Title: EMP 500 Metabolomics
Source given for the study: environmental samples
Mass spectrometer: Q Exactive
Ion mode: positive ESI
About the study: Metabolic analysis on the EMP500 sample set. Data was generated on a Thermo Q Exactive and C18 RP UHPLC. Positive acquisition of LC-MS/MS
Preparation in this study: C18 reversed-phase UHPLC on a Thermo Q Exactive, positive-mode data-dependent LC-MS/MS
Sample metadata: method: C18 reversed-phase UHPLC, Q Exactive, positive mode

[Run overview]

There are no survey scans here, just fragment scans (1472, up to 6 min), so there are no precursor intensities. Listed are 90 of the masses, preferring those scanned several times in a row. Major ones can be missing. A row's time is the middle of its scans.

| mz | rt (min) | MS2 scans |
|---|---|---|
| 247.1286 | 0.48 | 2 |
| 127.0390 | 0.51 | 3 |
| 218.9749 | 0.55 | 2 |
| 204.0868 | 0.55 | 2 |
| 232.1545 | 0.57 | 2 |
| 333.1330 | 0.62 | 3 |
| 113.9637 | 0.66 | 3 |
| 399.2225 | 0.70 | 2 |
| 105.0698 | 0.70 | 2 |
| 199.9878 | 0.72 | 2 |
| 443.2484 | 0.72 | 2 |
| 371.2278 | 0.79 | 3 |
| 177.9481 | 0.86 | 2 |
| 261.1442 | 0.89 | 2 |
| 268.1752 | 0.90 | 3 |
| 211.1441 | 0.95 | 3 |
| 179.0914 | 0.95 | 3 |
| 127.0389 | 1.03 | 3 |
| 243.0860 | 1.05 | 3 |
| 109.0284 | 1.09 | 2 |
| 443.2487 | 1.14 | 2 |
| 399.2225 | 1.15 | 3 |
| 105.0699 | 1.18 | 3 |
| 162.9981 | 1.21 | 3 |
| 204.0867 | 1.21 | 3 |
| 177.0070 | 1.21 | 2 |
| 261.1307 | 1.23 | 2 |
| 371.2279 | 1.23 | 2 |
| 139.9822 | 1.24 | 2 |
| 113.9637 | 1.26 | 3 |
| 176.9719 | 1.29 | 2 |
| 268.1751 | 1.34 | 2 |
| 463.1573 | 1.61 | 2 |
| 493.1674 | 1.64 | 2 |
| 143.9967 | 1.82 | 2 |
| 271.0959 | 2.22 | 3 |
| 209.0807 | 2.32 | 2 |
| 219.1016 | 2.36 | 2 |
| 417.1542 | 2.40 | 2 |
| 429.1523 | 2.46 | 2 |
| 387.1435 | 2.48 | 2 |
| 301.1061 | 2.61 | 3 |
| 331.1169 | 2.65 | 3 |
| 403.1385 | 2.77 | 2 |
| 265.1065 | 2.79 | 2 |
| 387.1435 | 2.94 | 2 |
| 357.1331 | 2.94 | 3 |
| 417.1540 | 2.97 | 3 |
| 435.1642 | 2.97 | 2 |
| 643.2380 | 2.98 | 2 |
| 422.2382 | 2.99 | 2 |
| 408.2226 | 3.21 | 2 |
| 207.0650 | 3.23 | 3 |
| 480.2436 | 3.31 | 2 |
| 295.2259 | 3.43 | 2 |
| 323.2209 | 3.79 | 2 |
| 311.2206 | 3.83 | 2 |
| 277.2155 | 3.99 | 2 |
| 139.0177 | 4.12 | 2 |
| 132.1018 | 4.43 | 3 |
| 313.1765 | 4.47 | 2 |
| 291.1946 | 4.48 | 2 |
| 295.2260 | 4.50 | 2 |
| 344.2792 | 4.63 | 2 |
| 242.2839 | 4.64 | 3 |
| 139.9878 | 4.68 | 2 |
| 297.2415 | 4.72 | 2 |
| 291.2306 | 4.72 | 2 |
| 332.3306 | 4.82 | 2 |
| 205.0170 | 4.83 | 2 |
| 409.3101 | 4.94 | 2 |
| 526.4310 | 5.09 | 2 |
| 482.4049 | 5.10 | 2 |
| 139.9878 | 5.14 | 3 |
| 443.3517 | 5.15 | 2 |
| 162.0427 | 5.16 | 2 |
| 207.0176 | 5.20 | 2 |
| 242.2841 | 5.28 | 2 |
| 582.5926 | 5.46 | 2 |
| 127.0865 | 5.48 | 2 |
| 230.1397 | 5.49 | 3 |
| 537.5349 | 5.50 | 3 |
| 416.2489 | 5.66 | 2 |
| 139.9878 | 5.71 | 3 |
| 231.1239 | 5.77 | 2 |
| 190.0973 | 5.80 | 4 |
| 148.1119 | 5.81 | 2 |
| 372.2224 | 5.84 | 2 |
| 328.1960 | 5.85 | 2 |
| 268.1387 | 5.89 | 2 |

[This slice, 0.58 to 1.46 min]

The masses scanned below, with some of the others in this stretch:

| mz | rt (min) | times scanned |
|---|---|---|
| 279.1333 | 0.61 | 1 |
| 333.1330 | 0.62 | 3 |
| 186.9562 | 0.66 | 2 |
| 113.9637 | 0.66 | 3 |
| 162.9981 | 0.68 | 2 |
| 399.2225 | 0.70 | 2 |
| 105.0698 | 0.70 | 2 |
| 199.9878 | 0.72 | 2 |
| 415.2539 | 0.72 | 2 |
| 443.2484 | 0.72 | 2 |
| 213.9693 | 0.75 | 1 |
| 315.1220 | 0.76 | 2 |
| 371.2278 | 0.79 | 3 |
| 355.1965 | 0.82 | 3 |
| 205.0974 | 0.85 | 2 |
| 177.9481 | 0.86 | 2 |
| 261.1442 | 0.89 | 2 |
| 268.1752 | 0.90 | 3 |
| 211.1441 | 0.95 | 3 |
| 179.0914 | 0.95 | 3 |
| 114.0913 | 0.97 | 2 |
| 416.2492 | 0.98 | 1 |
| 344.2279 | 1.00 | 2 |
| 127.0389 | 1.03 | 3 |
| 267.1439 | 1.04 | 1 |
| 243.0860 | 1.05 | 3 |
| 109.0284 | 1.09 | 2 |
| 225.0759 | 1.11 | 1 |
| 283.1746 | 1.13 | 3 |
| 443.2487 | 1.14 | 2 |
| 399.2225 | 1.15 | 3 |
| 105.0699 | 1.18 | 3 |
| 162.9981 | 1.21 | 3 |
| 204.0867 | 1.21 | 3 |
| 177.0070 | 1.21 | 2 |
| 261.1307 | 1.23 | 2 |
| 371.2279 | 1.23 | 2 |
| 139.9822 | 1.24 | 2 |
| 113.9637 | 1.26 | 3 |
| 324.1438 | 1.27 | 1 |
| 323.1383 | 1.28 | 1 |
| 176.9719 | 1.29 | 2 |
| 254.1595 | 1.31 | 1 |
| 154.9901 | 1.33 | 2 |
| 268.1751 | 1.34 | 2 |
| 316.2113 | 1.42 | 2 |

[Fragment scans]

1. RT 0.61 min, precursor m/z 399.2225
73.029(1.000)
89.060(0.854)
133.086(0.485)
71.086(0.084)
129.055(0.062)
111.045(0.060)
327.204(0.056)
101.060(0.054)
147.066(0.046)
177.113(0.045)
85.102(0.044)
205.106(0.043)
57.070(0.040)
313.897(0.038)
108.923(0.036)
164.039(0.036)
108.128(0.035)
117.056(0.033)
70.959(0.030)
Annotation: Likely formula C17H34O10 ([M+H]+, ion C17H35O10+).
Ranked candidates for C17H34O10 [M+H]+: O=COCCOCCOCCOCCOCCOCCOCCOCCO (in silico): 0.17; O=C(O)CCOCCOCCOCCOCCOCCOCCOCCO: 0.15; other: 0.68
Peak formulas, by exact mass: 57.070 C4H9+; 71.086 C5H11+; 73.029 C3H5O2+; 85.102 C6H13+; 89.060 C4H9O2+; 101.060 C5H9O2+; 111.045 C6H7O2+; 129.055 C6H9O3+; 133.086 C6H13O3+; 147.066 C6H11O4+; 177.113 C8H17O4+; 205.106 C9H17O5+

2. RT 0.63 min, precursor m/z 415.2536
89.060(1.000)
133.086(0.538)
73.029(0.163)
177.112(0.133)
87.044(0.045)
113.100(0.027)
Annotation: Best structure, with high confidence: Nonaethylene glycol, OCCOCCOCCOCCOCCOCCOCCOCCOCCO (C18H38O10, [M+H]+). Class: Organooxygen compounds.
Ranked candidates for C18H38O10 [M+H]+: Nonaethylene glycol, OCCOCCOCCOCCOCCOCCOCCOCCOCCO: 0.91; other: 0.09
Peak formulas, by exact mass: 73.029 C3H5O2+; 87.044 C4H7O2+; 89.060 C4H9O2+ (piece *CCOCCO); 133.086 C6H13O3+ (piece *CCOCCOCCO); 177.112 C8H17O4+ (piece *CCOCCOCCOCCO)

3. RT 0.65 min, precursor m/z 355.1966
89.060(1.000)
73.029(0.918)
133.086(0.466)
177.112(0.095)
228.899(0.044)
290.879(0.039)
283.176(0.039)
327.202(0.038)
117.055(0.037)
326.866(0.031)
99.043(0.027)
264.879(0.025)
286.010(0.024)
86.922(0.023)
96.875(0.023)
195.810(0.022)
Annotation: Likely formula C15H30O9 ([M+H]+, ion C15H31O9+). Class: Carboxylic acids and derivatives.
Ranked candidates for C15H30O9 [M+H]+: O=COCCOCCOCCOCCOCCOCCOCCO (in silico): 0.22; other: 0.78
Peak formulas, by exact mass: 73.029 C3H5O2+; 89.060 C4H9O2+; 133.086 C6H13O3+; 177.112 C8H17O4+

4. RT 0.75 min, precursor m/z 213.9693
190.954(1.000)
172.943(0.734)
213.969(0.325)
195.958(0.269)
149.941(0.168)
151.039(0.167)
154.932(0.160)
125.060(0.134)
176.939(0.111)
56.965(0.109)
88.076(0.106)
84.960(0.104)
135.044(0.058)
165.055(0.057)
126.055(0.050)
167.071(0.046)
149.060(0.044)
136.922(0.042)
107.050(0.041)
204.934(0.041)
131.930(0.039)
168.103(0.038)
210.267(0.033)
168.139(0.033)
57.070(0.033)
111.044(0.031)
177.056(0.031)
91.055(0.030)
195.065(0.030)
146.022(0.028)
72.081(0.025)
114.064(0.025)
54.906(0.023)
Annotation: Likely inorganic or metal-containing ion.

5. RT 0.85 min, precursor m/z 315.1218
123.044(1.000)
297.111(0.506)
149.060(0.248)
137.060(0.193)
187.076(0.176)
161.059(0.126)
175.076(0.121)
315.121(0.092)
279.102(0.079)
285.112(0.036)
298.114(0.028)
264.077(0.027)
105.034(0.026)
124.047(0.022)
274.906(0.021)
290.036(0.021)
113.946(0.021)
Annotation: Likely formula C18H18O5 ([M+H]+, ion C18H19O5+).
Peak formulas, by exact mass: 123.044 C7H7O2+; 137.060 C8H9O2+; 149.060 C9H9O2+; 161.059 C10H9O2+; 175.076 C11H11O2+; 187.076 C12H11O2+; 279.102 C18H15O3+; 297.111 C18H17O4+; 315.121 precursor

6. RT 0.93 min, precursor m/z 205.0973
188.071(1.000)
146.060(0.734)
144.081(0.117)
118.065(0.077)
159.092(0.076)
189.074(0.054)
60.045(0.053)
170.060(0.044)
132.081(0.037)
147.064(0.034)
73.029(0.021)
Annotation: [M+H]+ of Tryptophan (C11H12N2O2); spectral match. NC(Cc1c[nH]c2ccccc12)C(=O)O Alternative with the same formula: O=C(O)CNCc1c[nH]c2ccccc12.
Peak formulas, by exact mass: 118.065 C8H8N+; 132.081 C9H10N+; 144.081 C10H10N+; 146.060 C9H8NO+; 159.092 C10H11N2+; 170.060 C11H8NO+; 188.071 C11H10NO2+

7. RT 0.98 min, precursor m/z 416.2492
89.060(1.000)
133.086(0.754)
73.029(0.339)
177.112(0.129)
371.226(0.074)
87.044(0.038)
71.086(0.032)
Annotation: Likely formula C17H34O10 ([M+NH4]+, ion C17H38NO10+).
Ranked candidates for C17H34O10 [M+NH4]+: O=COCCOCCOCCOCCOCCOCCOCCOCCO (in silico): 0.21; other: 0.79
Peak formulas, by exact mass: 73.029 C3H5O2+; 89.060 C4H9O2+; 133.086 C6H13O3+; 177.112 C8H17O4+; 371.226 C16H35O9+

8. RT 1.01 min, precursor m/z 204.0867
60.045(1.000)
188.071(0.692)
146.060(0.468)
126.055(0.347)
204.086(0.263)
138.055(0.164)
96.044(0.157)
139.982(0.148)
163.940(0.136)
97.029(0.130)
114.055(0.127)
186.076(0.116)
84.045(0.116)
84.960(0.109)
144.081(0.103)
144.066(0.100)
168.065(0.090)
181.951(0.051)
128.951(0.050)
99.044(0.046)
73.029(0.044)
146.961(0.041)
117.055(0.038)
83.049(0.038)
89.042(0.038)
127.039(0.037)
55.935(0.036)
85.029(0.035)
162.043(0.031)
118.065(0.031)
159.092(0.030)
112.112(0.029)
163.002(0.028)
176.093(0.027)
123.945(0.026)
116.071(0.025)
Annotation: The ion is C8H14NO5+.
Peak formulas, by exact mass: 60.045 C2H6NO+; 73.029 C3H5O2+; 84.045 C4H6NO+; 96.044 C5H6NO+; 97.029 C5H5O2+; 99.044 C5H7O2+; 114.055 C5H8NO2+; 126.055 C6H8NO2+; 138.055 C7H8NO2+; 144.066 C6H10NO3+; 168.065 C8H10NO3+; 186.076 C8H12NO4+; 204.086 precursor

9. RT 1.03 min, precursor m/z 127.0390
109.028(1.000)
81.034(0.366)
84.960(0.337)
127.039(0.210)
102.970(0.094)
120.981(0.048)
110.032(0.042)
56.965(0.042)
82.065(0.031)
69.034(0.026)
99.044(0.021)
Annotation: The ion is C6H7O3+.
Peak formulas, by exact mass: 81.034 C5H5O+; 109.028 C6H5O2+; 127.039 precursor

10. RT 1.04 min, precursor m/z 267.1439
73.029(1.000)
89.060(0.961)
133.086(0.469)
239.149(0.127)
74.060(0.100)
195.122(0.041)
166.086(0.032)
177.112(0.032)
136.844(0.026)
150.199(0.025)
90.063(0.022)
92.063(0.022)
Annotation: Likely formula C11H22O7 ([M+H]+, ion C11H23O7+).
Ranked candidates for C11H22O7 [M+H]+: O=COCCOCCOCCOCCOCCO (in silico): 0.22; other: 0.78
Peak formulas, by exact mass: 73.029 C3H5O2+; 89.060 C4H9O2+; 133.086 C6H13O3+; 195.122 C8H19O5+; 239.149 C10H23O6+

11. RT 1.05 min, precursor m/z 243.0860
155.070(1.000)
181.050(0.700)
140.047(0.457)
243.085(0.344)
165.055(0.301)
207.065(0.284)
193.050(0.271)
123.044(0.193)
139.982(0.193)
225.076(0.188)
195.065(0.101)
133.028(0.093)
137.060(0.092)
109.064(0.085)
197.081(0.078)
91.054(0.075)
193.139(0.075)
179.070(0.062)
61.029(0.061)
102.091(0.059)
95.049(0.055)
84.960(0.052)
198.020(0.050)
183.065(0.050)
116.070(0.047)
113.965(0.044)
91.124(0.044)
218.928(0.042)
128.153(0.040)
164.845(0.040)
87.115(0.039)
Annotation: Likely formula C11H14O6 ([M+H]+, ion C11H15O6+). Class: Organooxygen compounds.
Ranked candidates for C11H14O6 [M+H]+: 2,3-dihydroxy-1-(4-hydroxy-3,5-dimethoxyphenyl)propan-1-one, COc1cc(C(=O)C(O)CO)cc(OC)c1O: 0.48; methyl 2-hydroxy-2-(4-hydroxy-3,5-dimethoxyphenyl)acetate, COC(=O)C(O)c1cc(OC)c(O)c(OC)c1: 0.04; other: 0.48
Peak formulas, by exact mass: 61.029 C2H5O2+; 91.054 C7H7+; 95.049 C6H7O+; 109.064 C7H9O+; 123.044 C7H7O2+; 133.028 C8H5O2+; 137.060 C8H9O2+; 140.047 C7H8O3+•; 155.070 C8H11O3+; 165.055 C9H9O3+; 179.070 C10H11O3+; 181.050 C9H9O4+; 183.065 C9H11O4+; 193.050 C10H9O4+; 195.065 C10H11O4+; 197.081 C10H13O4+; 207.065 C11H11O4+; 225.076 C11H13O5+; 243.085 precursor

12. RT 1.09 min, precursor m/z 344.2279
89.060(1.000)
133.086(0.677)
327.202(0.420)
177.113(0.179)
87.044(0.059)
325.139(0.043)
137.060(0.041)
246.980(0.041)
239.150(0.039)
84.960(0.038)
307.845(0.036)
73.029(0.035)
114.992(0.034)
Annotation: Best structure, with high confidence: heptaethylene glycol, OCCOCCOCCOCCOCCOCCOCCO (C14H30O8, [M+NH4]+). Class: Organooxygen compounds.
Ranked candidates for C14H30O8 [M+NH4]+: heptaethylene glycol, OCCOCCOCCOCCOCCOCCOCCO: 0.95; other: 0.05
Peak formulas, by exact mass: 87.044 C4H7O2+; 89.060 C4H9O2+ (piece *CCOCCO); 133.086 C6H13O3+ (piece *CCOCCOCCO); 137.060 C8H9O2+; 177.113 C8H17O4+ (piece *CCOCCOCCOCCO); 327.202 C14H31O8+

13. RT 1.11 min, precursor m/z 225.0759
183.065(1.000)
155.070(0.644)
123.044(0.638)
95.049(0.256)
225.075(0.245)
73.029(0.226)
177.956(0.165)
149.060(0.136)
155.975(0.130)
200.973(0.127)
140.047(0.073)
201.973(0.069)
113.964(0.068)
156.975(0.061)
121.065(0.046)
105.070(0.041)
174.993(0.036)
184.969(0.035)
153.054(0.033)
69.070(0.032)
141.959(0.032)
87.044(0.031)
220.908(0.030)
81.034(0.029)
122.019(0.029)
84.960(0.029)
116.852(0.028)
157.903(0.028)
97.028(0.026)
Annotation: Appears at about the same time as scan 11, and together they fit one molecule, C11H14O6, as [M+H]+ there and [M+H-H2O]+ here. The ion is then C11H13O5+.
Ranked candidates for C11H12O5 [M+H]+: COc1cc(C=O)cc(OC)c1OC(C)=O: 0.40; other: 0.60
Peak formulas, by exact mass: 73.029 C3H5O2+; 95.049 C6H7O+; 105.070 C8H9+; 121.065 C8H9O+; 123.044 C7H7O2+; 149.060 C9H9O2+; 155.070 C8H11O3+; 183.065 C9H11O4+; 225.075 precursor

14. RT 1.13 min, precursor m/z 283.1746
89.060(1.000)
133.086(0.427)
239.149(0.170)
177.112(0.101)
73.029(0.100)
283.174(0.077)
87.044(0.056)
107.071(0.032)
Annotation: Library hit: Hexaethylene glycol; C12H26O7; [M+H]+; OCCOCCOCCOCCOCCOCCO. Class: Organic oxygen compounds / Organooxygen compounds.
Peak formulas, by exact mass: 87.044 C4H7O2+; 89.060 C4H9O2+ (piece *CCOCCO); 133.086 C6H13O3+ (piece *CCOCCOCCO); 177.112 C8H17O4+ (piece *CCOCCOCCOCCO); 239.149 C10H23O6+; 283.174 precursor

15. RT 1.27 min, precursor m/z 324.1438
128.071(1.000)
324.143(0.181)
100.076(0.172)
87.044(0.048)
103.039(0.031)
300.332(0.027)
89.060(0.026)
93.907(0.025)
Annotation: Likely formula C16H21NO6 ([M+H]+, ion C16H22NO6+).
Peak formulas, by exact mass: 87.044 C4H7O2+; 100.076 C5H10NO+; 128.071 C6H10NO2+; 324.143 precursor

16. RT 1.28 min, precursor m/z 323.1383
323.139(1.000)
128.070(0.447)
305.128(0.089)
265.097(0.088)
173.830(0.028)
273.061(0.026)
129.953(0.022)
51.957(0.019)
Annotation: Tentatively Kebuzone, CC(=O)CCC1C(=O)N(c2ccccc2)N(c2ccccc2)C1=O (C19H18N2O3, [M+H]+).
Ranked candidates for C19H18N2O3 [M+H]+: Kebuzone, CC(=O)CCC1C(=O)N(c2ccccc2)N(c2ccccc2)C1=O: 0.53; other: 0.47
Peak formulas, by exact mass: 128.070 C6H10NO2+; 265.097 C16H13N2O2+; 305.128 C19H17N2O2+; 323.139 precursor

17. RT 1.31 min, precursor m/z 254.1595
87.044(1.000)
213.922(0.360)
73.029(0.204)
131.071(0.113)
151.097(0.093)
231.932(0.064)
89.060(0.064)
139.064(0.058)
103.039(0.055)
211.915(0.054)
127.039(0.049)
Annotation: Likely formula C10H20O6 ([M+NH4]+, ion C10H24NO6+).
Ranked candidates for C10H20O6 [M+NH4]+: O=CCOCCOCCOCCOCCO: 0.15; 2-[2-[2-(2-hydroxyethoxy)ethoxy]ethoxy]ethyl acetate, CC(=O)OCCOCCOCCOCCO (in silico): 0.03; other: 0.82
Peak formulas, by exact mass: 73.029 C3H5O2+; 87.044 C4H7O2+; 89.060 C4H9O2+; 103.039 C4H7O3+; 127.039 C6H7O3+; 131.071 C6H11O3+; 151.097 C6H15O4+

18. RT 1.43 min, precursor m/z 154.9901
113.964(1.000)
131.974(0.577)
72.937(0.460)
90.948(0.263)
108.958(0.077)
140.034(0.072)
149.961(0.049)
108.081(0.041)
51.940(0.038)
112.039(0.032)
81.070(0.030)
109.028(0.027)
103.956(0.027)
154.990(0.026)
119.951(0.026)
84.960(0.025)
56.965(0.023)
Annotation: Likely inorganic or metal-containing ion.

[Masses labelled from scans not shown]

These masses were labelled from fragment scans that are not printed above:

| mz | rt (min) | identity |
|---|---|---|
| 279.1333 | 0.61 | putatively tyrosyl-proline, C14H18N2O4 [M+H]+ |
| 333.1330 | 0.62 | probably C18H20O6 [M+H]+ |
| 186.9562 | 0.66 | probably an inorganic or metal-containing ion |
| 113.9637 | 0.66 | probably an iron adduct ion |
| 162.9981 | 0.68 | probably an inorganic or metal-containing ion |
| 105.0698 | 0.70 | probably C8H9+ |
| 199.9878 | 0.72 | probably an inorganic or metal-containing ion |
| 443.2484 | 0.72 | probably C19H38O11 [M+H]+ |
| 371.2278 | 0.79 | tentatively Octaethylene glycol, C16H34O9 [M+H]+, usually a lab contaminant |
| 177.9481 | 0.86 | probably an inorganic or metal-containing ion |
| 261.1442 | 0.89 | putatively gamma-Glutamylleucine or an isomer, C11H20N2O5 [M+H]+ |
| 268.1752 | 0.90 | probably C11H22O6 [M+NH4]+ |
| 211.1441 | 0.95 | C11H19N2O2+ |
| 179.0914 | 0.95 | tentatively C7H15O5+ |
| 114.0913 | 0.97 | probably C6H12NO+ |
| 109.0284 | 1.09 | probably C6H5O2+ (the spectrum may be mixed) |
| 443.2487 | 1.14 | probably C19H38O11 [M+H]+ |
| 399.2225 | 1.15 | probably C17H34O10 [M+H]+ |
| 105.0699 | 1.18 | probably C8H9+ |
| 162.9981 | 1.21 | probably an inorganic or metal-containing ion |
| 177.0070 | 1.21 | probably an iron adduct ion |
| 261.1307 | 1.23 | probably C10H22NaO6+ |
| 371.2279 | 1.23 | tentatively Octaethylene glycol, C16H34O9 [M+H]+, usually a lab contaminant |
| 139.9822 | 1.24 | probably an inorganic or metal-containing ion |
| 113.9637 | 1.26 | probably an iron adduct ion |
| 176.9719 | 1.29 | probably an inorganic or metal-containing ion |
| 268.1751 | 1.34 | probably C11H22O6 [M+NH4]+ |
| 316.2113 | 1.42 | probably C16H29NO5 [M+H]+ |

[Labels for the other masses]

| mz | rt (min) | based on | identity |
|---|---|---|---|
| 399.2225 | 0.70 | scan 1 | probably C17H34O10 [M+H]+ |
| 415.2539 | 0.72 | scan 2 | Nonaethylene glycol, C18H38O10 [M+H]+, usually a lab contaminant |
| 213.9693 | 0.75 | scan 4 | probably an inorganic or metal-containing ion |
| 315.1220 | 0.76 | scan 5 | probably C18H18O5 [M+H]+ |
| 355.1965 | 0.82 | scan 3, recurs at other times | probably C15H30O9 [M+H]+ (perhaps background, or a peak's tail) |
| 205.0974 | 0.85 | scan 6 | putatively Tryptophan or an isomer, C11H12N2O2 [M+H]+ |
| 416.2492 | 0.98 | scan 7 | probably C17H34O10 [M+NH4]+ |
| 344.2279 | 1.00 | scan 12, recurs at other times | heptaethylene glycol, C14H30O8 [M+NH4]+, usually a lab contaminant (perhaps background, or a peak's tail) |
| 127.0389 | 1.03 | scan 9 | C6H7O3+ |
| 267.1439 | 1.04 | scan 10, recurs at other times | probably C11H22O7 [M+H]+ (perhaps background, or a peak's tail) |
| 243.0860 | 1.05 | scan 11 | probably C11H14O6 [M+H]+ |
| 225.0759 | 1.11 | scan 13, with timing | probably [M+H-H2O]+ of the molecule that gives 243.0860 (C11H14O6) |
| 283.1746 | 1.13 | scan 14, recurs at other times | putatively Hexaethylene glycol, C12H26O7 [M+H]+, usually a lab contaminant (perhaps background, or a peak's tail) |
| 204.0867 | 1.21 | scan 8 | C8H14NO5+ |
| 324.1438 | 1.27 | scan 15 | probably C16H21NO6 [M+H]+ |
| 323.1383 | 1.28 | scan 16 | tentatively Kebuzone, C19H18N2O3 [M+H]+ |
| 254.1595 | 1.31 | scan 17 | probably C10H20O6 [M+NH4]+ |
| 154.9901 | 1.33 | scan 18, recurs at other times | probably an inorganic or metal-containing ion (perhaps background, or a peak's tail) |

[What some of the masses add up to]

- At 1.05 min, 2 masses probably come from one molecule, C11H14O6: 243.0860 [M+H]+ and 225.0759 [M+H-H2O]+.